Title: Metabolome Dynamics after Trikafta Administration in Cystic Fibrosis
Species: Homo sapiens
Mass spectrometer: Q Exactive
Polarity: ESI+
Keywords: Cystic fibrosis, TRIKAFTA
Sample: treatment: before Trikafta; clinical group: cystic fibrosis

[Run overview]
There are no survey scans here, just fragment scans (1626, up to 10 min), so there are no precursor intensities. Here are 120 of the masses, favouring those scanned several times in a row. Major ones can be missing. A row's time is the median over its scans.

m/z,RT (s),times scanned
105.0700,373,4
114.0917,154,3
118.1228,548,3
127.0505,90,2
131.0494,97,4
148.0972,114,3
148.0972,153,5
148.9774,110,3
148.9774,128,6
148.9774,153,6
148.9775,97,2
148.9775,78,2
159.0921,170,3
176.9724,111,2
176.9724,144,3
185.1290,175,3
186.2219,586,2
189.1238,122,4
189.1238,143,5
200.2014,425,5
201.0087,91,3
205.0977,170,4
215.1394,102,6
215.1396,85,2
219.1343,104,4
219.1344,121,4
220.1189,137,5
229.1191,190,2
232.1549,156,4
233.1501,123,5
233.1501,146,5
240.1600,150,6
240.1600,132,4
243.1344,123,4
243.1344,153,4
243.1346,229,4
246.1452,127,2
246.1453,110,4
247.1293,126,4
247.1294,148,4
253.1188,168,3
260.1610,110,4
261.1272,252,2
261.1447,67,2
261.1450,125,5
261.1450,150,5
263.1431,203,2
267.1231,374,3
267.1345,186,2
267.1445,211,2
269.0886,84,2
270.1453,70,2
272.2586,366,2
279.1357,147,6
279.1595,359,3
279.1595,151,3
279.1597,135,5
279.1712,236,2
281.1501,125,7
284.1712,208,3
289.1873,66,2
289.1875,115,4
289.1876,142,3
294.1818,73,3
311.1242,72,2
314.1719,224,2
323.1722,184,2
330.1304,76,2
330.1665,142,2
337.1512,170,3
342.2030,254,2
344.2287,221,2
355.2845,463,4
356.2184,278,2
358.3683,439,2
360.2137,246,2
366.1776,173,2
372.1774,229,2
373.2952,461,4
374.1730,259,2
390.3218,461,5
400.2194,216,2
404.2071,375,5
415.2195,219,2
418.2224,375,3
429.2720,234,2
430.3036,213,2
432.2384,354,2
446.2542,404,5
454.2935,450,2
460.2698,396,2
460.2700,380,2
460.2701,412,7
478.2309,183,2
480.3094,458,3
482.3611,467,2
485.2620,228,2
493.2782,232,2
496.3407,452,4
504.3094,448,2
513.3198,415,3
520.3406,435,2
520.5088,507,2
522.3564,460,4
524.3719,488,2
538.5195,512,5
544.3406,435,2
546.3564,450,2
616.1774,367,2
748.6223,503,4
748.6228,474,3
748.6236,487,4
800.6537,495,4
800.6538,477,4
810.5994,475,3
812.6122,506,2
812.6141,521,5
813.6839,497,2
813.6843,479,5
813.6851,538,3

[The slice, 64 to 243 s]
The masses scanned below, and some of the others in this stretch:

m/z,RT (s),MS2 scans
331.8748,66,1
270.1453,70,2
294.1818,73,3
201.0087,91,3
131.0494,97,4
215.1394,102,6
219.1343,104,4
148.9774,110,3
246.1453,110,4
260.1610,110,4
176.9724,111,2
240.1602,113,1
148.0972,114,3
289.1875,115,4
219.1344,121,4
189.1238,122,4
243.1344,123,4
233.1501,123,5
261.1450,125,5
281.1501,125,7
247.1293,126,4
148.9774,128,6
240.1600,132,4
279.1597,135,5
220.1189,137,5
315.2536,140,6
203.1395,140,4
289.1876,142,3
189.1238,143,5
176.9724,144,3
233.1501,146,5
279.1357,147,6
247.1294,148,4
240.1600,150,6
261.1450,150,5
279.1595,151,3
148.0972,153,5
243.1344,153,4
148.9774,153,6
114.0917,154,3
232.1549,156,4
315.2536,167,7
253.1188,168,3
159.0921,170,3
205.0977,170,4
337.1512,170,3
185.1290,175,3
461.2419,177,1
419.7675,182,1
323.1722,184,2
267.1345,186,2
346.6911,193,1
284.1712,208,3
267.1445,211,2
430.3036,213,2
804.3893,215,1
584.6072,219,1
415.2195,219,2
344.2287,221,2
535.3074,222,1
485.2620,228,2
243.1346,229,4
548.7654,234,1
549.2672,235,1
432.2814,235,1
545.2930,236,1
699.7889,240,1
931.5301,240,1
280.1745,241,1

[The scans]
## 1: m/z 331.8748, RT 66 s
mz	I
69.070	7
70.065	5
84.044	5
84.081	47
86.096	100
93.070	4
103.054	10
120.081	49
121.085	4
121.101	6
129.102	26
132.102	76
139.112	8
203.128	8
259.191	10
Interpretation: Low-mass fragments fit 129.102 C6H13N2O+, 121.101 C9H13+, 120.081 C8H10N+, 103.054 C8H7+, 86.096 C5H12N+, 84.081 C5H10N+, 84.044 C4H6NO+, 69.070 C5H9+. No confident formula. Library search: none.

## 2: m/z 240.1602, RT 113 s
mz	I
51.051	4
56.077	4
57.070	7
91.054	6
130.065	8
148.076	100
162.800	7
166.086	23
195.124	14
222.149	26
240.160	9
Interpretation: [M+H]+ of C13H21NO3: Salbutamol, CC(C)(C)NCC(O)c1ccc(O)c(CO)c1. Much of the strong signal is not assigned to this ion.

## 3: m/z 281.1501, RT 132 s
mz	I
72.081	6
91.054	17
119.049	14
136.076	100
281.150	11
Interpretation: [M+H]+ of Tyrosyl-Valine (C14H20N2O4); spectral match. CC(C)C(NC(=O)C(N)Cc1ccc(O)cc1)C(=O)O. Belongs to Organic acids and derivatives > Carboxylic acids and derivatives.
Annotated peaks: 281.150 = C14H21N2O4+ precursor; 136.076 = C8H10NO+ tyrosine immonium; 119.049 = C8H7O+; 91.054 = C7H7+ benzyl/tropylium; 72.081 = C4H10N+ valine immonium

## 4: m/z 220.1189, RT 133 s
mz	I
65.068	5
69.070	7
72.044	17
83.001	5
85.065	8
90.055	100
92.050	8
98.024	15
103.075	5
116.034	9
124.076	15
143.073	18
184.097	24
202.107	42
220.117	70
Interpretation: pantothenic acid, C9H17NO5, [M+H]+, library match (level 2). SMILES C(C)(C)(CO)C(O)C(=O)NCCC(=O)O. Class: Organooxygen compounds.
Annotated peaks: 220.117 = C9H18NO5+ precursor; 202.107 = C9H16NO4+; 184.097 = C9H14NO3+; 124.076 = C7H10NO+; 116.034 = C4H6NO3+; 103.075 = C5H11O2+; 98.024 = C4H4NO2+; 90.055 = C3H8NO2+; 72.044 = C3H6NO+

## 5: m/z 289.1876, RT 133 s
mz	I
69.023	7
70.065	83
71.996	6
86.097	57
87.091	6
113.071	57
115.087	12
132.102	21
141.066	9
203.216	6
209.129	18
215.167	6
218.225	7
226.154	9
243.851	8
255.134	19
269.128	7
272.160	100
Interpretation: C12H25N4O4+; most likely C12H24N4O4 as [M+H]+. No structure assigned. Likely class: Carboxylic acids and derivatives.
Annotated peaks: 272.160 = C12H22N3O4+; 226.154 = C11H20N3O2+; 209.129 = C11H17N2O2+; 141.066 = C6H9N2O2+; 132.102 = C6H14NO2+; 115.087 = C5H11N2O+; 113.071 = C5H9N2O+; 87.091 = C4H11N2+; 86.097 = C5H12N+; 70.065 = C4H8N+
Structure candidates for C12H24N4O4 [M+H]+, most likely first: CCC(C)C(NC(=O)C(N)CCCNC(N)=O)C(=O)O (in silico), p=8%; CC(C)CC(NC(=O)C(N)CCCNC(N)=O)C(=O)O (in silico), p=5%; not listed, p=87%

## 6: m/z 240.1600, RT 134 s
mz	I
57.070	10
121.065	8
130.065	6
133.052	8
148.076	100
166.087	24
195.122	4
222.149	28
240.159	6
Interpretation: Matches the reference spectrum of Salbutamol. Formula C13H21NO3, ion [M+H]+, structure CC(C)(C)NCC(O)c1ccc(O)c(CO)c1. Class: Benzene and substituted derivatives.
Annotated peaks: 240.159 = C13H22NO3+ precursor; 222.149 = C13H20NO2+; 166.087 = C9H12NO2+; 130.065 = C9H8N+; 121.065 = C8H9O+; 57.070 = C4H9+

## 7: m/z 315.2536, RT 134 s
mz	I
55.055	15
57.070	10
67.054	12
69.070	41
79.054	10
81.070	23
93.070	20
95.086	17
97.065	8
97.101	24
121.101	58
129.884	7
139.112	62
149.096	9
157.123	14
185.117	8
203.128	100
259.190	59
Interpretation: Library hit: Dibutyl sebacate; C18H34O4; [M+H]+; C(=O)(CCCCCCCCC(=O)OCCCC)OCCCC. Class: Lipids and lipid-like molecules > Fatty Acyls.
Annotated peaks: 259.190 = C14H27O4+; 203.128 = C10H19O4+; 185.117 = C10H17O3+; 157.123 = C9H17O2+; 149.096 = C10H13O+; 139.112 = C9H15O+; 121.101 = C9H13+; 97.101 = C7H13+; 97.065 = C6H9O+; 95.086 = C7H11+; 93.070 = C7H9+; 81.070 = C6H9+; 79.054 = C6H7+; 69.070 = C5H9+; 67.054 = C5H7+; 57.070 = C4H9+; 55.055 = C4H7+

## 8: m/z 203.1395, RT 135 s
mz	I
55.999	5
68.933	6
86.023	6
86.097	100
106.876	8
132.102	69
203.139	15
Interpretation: C9H19N2O3+; most likely C9H18N2O3 as [M+H]+. No structure assigned. Likely class: Carboxylic acids and derivatives.
Annotated peaks: 203.139 = C9H19N2O3+ precursor; 132.102 = C6H14NO2+; 86.097 = C5H12N+
Structure candidates for C9H18N2O3 [M+H]+, most likely first: Ala-Ile, CCC(C)C(NC(=O)C(C)N)C(=O)O, p=32%; Ala-Leu, CC(C)CC(NC(=O)C(C)N)C(=O)O, p=23%; not listed, p=45%

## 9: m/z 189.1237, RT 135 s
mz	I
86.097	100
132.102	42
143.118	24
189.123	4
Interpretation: C8H17N2O3+; most likely C8H16N2O3 as [M+H]+. No structure assigned. Likely class: Carboxylic acids and derivatives.
Annotated peaks: 189.123 = C8H17N2O3+ precursor; 143.118 = C7H15N2O+; 132.102 = C6H14NO2+; 86.097 = C5H12N+
Structure candidates for C8H16N2O3 [M+H]+, most likely first: Gly-Ile, CCC(C)C(NC(=O)CN)C(=O)O, p=16%; Gly-Leu, CC(C)CC(NC(=O)CN)C(=O)O, p=12%; not listed, p=72%

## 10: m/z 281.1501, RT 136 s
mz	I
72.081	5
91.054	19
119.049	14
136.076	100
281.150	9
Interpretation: Putatively Tyrosyl-Valine (C14H20N2O4, [M+H]+): CC(C)C(NC(=O)C(N)Cc1ccc(O)cc1)C(=O)O. Compound class: Organic acids and derivatives > Carboxylic acids and derivatives.
Annotated peaks: 281.150 = C14H21N2O4+ precursor; 136.076 = C8H10NO+ tyrosine immonium; 119.049 = C8H7O+; 91.054 = C7H7+ benzyl/tropylium; 72.081 = C4H10N+ valine immonium

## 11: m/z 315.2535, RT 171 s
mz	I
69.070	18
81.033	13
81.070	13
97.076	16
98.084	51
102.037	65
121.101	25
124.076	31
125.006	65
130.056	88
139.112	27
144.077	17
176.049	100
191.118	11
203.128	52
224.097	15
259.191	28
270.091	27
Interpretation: Composition C18H35O4+; not identified further. Much of the strong signal is not assigned to this ion.

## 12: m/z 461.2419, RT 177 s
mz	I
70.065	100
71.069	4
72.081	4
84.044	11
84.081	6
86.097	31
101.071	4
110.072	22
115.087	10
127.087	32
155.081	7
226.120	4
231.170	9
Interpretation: Low-mass fragments fit 127.087 C6H11N2O+, 115.087 C5H11N2O+, 110.072 C5H8N3+, 86.097 C5H12N+, 84.081 C5H10N+, 84.044 C4H6NO+, 70.065 C4H8N+. No confident formula. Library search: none.

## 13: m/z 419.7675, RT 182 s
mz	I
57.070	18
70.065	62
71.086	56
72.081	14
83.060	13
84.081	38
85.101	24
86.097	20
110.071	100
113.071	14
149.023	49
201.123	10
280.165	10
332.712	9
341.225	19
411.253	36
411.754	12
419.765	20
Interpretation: Low-mass fragments fit 113.071 C5H9N2O+, 110.071 C5H8N3+, 86.097 C5H12N+, 85.101 C6H13+, 84.081 C5H10N+, 83.060 C4H7N2+, 72.081 C4H10N+, 71.086 C5H11+, 70.065 C4H8N+, 57.070 C4H9+. No confident formula. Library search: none.

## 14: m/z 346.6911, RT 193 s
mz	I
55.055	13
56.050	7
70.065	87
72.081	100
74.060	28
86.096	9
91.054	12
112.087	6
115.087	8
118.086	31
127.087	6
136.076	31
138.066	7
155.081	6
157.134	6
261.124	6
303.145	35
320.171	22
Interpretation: Low-mass fragments fit 138.066 C6H8N3O+, 136.076 C8H10NO+, 127.087 C6H11N2O+, 118.086 C5H12NO2+, 115.087 C5H11N2O+, 112.087 C5H10N3+, 91.054 C7H7+, 86.096 C5H12N+, 74.060 C3H8NO+, 72.081 C4H10N+, 70.065 C4H8N+, 56.050 C3H6N+, 55.055 C4H7+. No confident formula. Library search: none.

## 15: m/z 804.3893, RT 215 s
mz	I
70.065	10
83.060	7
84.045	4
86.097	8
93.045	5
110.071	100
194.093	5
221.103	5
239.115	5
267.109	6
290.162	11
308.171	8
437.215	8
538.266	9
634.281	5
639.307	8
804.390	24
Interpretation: Low-mass fragments fit 110.071 C5H8N3+, 93.045 C5H5N2+, 86.097 C5H12N+, 83.060 C4H7N2+, 70.065 C4H8N+. No confident formula. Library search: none.

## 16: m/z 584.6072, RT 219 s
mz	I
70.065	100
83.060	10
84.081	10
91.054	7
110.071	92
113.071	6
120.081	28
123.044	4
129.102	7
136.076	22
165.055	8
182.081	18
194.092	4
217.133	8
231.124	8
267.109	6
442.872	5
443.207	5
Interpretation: Low-mass fragments fit 136.076 C8H10NO+, 129.102 C6H13N2O+, 120.081 C8H10N+, 113.071 C5H9N2O+, 110.071 C5H8N3+, 91.054 C7H7+, 84.081 C5H10N+, 83.060 C4H7N2+, 70.065 C4H8N+. No confident formula. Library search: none.

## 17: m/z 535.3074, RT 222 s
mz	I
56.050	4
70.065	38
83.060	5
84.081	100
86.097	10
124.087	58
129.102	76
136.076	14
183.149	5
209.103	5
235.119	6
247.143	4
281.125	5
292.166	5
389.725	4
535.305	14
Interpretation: Low-mass fragments fit 136.076 C8H10NO+, 129.102 C6H13N2O+, 124.087 C6H10N3+, 86.097 C5H12N+, 84.081 C5H10N+, 70.065 C4H8N+. No confident formula. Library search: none.

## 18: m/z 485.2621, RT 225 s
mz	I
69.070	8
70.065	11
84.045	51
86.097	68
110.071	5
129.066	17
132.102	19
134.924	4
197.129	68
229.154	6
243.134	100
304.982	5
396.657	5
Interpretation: Ion formula probably C22H37N4O8+. Likely class: Carboxylic acids and derivatives.
Annotated peaks: 243.134 = C11H19N2O4+; 197.129 = C10H17N2O2+; 132.102 = C6H14NO2+; 129.066 = C5H9N2O2+; 110.071 = C5H8N3+; 86.097 = C5H12N+; 84.045 = C4H6NO+; 70.065 = C4H8N+; 69.070 = C5H9+

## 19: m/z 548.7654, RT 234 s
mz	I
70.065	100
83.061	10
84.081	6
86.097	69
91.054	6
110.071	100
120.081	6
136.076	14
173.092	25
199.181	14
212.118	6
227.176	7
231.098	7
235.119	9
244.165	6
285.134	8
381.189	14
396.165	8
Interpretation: Low-mass fragments fit 173.092 C7H13N2O3+, 136.076 C8H10NO+, 120.081 C8H10N+, 110.071 C5H8N3+, 91.054 C7H7+, 86.097 C5H12N+, 84.081 C5H10N+, 83.061 C4H7N2+, 70.065 C4H8N+. No confident formula. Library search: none.

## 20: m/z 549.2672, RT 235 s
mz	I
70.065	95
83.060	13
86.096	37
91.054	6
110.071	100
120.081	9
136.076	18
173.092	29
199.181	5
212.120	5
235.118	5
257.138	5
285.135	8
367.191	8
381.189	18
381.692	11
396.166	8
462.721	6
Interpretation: Ion formula probably C25H37N6O8+.
Annotated peaks: 396.166 = C19H26NO8+; 381.189 = C16H25N6O5+; 285.135 = C15H17N4O2+; 257.138 = C13H21O5+; 235.118 = C10H19O6+; 199.181 = C11H23N2O+; 173.092 = C7H13N2O3+; 136.076 = C8H10NO+; 120.081 = C8H10N+; 110.071 = C5H8N3+; 91.054 = C7H7+; 86.096 = C5H12N+; 83.060 = C4H7N2+; 70.065 = C4H8N+

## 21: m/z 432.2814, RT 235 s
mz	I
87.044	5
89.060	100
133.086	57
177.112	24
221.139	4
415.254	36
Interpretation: Likely Nonaethylene glycol, OCCOCCOCCOCCOCCOCCOCCOCCOCCO (C18H38O10, [M+NH4]+). Likely class: Organooxygen compounds.
Annotated peaks: 415.254 = C18H39O10+; 221.139 = C10H21O5+; 177.112 = C8H17O4+; 133.086 = C6H13O3+; 89.060 = C4H9O2+; 87.044 = C4H7O2+
Structure candidates for C18H38O10 [M+NH4]+, most likely first: Nonaethylene glycol, OCCOCCOCCOCCOCCOCCOCCOCCOCCO, p=88%; not listed, p=12%

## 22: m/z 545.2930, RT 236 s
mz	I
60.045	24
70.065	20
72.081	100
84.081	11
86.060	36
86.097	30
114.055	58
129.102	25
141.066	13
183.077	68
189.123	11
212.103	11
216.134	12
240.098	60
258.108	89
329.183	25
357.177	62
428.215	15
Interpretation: C23H41N6O9+; most likely C23H40N6O9 as [M+H]+. No structure assigned. Likely class: Polypeptides.
Annotated peaks: 428.215 = C18H30N5O7+; 357.177 = C15H25N4O6+; 329.183 = C14H25N4O5+; 258.108 = C10H16N3O5+; 240.098 = C10H14N3O4+; 216.134 = C9H18N3O3+; 212.103 = C9H14N3O3+; 189.123 = C8H17N2O3+; 183.077 = C8H11N2O3+; 141.066 = C6H9N2O2+; 129.102 = C6H13N2O+; 114.055 = C5H8NO2+; 86.097 = C5H12N+; 86.060 = C4H8NO+; 84.081 = C5H10N+; 72.081 = C4H10N+; 70.065 = C4H8N+; 60.045 = C2H6NO+
Structure candidates for C23H40N6O9 [M+H]+, most likely first: CC(=O)NC(C)C(=O)NC(CO)C(=O)NCC(=O)NC(C(=O)NC(C)C(=O)NC(C(=O)O)C(C)C)C(C)C (in silico), p=18%; not listed, p=82%

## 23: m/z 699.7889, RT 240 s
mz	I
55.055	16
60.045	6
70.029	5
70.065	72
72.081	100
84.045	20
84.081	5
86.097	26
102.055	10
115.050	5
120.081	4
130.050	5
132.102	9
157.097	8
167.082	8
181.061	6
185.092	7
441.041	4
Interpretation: Low-mass fragments fit 167.082 C8H11N2O2+, 132.102 C6H14NO2+, 130.050 C5H8NO3+, 115.050 C4H7N2O2+, 102.055 C4H8NO2+, 86.097 C5H12N+, 84.045 C4H6NO+, 72.081 C4H10N+, 70.065 C4H8N+, 60.045 C2H6NO+, 55.055 C4H7+. No confident formula. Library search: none.

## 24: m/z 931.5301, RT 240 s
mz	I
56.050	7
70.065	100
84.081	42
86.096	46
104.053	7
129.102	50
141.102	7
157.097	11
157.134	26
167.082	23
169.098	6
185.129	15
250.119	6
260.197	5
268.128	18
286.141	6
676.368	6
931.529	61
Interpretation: Low-mass fragments fit 169.098 C8H13N2O2+, 167.082 C8H11N2O2+, 157.134 C8H17N2O+, 157.097 C7H13N2O2+, 141.102 C7H13N2O+, 129.102 C6H13N2O+, 86.096 C5H12N+, 84.081 C5H10N+, 70.065 C4H8N+, 56.050 C3H6N+. No confident formula. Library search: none.

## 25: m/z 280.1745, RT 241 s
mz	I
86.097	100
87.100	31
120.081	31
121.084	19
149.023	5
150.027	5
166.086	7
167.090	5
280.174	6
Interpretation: Low-mass fragments fit 120.081 C8H10N+, 86.097 C5H12N+. No confident formula. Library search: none.

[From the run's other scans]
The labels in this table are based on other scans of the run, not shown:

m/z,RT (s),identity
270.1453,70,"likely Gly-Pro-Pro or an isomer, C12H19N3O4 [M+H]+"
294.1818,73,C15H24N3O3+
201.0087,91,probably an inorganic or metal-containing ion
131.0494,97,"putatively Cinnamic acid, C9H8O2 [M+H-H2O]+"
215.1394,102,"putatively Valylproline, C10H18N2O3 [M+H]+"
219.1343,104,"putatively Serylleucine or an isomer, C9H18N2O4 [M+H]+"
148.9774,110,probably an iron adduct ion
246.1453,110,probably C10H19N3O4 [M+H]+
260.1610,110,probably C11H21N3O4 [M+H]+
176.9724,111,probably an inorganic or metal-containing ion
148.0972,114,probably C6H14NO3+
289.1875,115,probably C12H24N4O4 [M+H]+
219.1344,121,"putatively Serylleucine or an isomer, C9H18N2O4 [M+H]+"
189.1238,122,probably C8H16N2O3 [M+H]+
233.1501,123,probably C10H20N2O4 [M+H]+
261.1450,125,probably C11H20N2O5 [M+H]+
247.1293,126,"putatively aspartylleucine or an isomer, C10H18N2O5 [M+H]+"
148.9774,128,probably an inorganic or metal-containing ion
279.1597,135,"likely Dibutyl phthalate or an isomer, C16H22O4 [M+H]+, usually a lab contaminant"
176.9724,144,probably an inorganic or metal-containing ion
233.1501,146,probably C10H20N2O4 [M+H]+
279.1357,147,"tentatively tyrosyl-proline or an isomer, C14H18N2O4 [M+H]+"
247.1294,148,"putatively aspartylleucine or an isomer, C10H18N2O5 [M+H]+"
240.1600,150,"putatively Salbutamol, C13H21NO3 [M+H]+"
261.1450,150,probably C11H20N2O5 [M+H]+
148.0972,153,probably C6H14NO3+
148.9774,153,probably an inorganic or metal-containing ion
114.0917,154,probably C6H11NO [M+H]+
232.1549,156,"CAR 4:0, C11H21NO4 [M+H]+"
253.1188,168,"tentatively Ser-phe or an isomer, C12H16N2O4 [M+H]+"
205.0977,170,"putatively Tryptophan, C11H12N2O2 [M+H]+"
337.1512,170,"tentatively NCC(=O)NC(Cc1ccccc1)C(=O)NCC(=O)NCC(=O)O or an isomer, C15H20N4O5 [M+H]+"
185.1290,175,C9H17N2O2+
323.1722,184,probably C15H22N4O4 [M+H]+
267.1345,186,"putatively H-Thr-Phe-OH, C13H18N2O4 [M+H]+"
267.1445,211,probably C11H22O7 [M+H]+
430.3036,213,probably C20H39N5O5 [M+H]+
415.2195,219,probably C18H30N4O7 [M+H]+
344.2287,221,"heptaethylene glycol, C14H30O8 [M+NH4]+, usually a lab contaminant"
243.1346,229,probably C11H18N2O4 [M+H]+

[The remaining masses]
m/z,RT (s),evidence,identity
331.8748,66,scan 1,unknown
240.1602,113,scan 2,"likely Salbutamol, C13H21NO3 [M+H]+ (the spectrum may be mixed)"
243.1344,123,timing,probably [M+H-H2O]+ of the molecule that gives 261.1450 (C11H20N2O5)
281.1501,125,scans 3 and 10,"putatively Tyrosyl-Valine, C14H20N2O4 [M+H]+"
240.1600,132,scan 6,"putatively Salbutamol, C13H21NO3 [M+H]+"
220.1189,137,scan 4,"putatively pantothenic acid, C9H17NO5 [M+H]+"
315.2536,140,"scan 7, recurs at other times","putatively Dibutyl sebacate, C18H34O4 [M+H]+, usually a lab contaminant (perhaps background, or a peak's tail)"
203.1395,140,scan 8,probably C9H18N2O3 [M+H]+
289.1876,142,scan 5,probably C12H24N4O4 [M+H]+
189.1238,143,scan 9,probably C8H16N2O3 [M+H]+
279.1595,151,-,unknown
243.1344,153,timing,probably [M+H-H2O]+ of the molecule that gives 261.1450 (C11H20N2O5)
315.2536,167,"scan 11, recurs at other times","probably C18H35O4+ (the spectrum may be mixed) (perhaps background, or a peak's tail)"
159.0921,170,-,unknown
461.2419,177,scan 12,unknown
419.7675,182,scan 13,unknown
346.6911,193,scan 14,unknown
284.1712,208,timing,probably [M+NH4]+ of the molecule that gives 267.1445 (C11H22O7)
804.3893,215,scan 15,unknown
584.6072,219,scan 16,unknown
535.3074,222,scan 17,unknown
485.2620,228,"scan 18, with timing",probably [2M+H]+ of the molecule that gives 243.1346 (C11H18N2O4)
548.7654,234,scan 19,unknown
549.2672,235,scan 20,tentatively C25H37N6O8+
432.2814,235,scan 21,"likely Nonaethylene glycol, C18H38O10 [M+NH4]+, usually a lab contaminant"
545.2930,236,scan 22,probably C23H40N6O9 [M+H]+
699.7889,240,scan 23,unknown
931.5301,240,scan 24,unknown
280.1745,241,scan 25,unknown

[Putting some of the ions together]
- At 125 s, 2 masses probably come from one molecule, C11H20N2O5: 261.1450 [M+H]+ and 243.1344 [M+H-H2O]+.
- At 150 s, 2 masses probably come from one molecule, C11H20N2O5: 261.1450 [M+H]+ and 243.1344 [M+H-H2O]+.
- At 211 s, 2 masses probably come from one molecule, C11H22O7: 267.1445 [M+H]+ and 284.1712 [M+NH4]+.
- At 229 s, 2 masses probably come from one molecule, C11H18N2O4: 243.1346 [M+H]+ and 485.2620 [2M+H]+.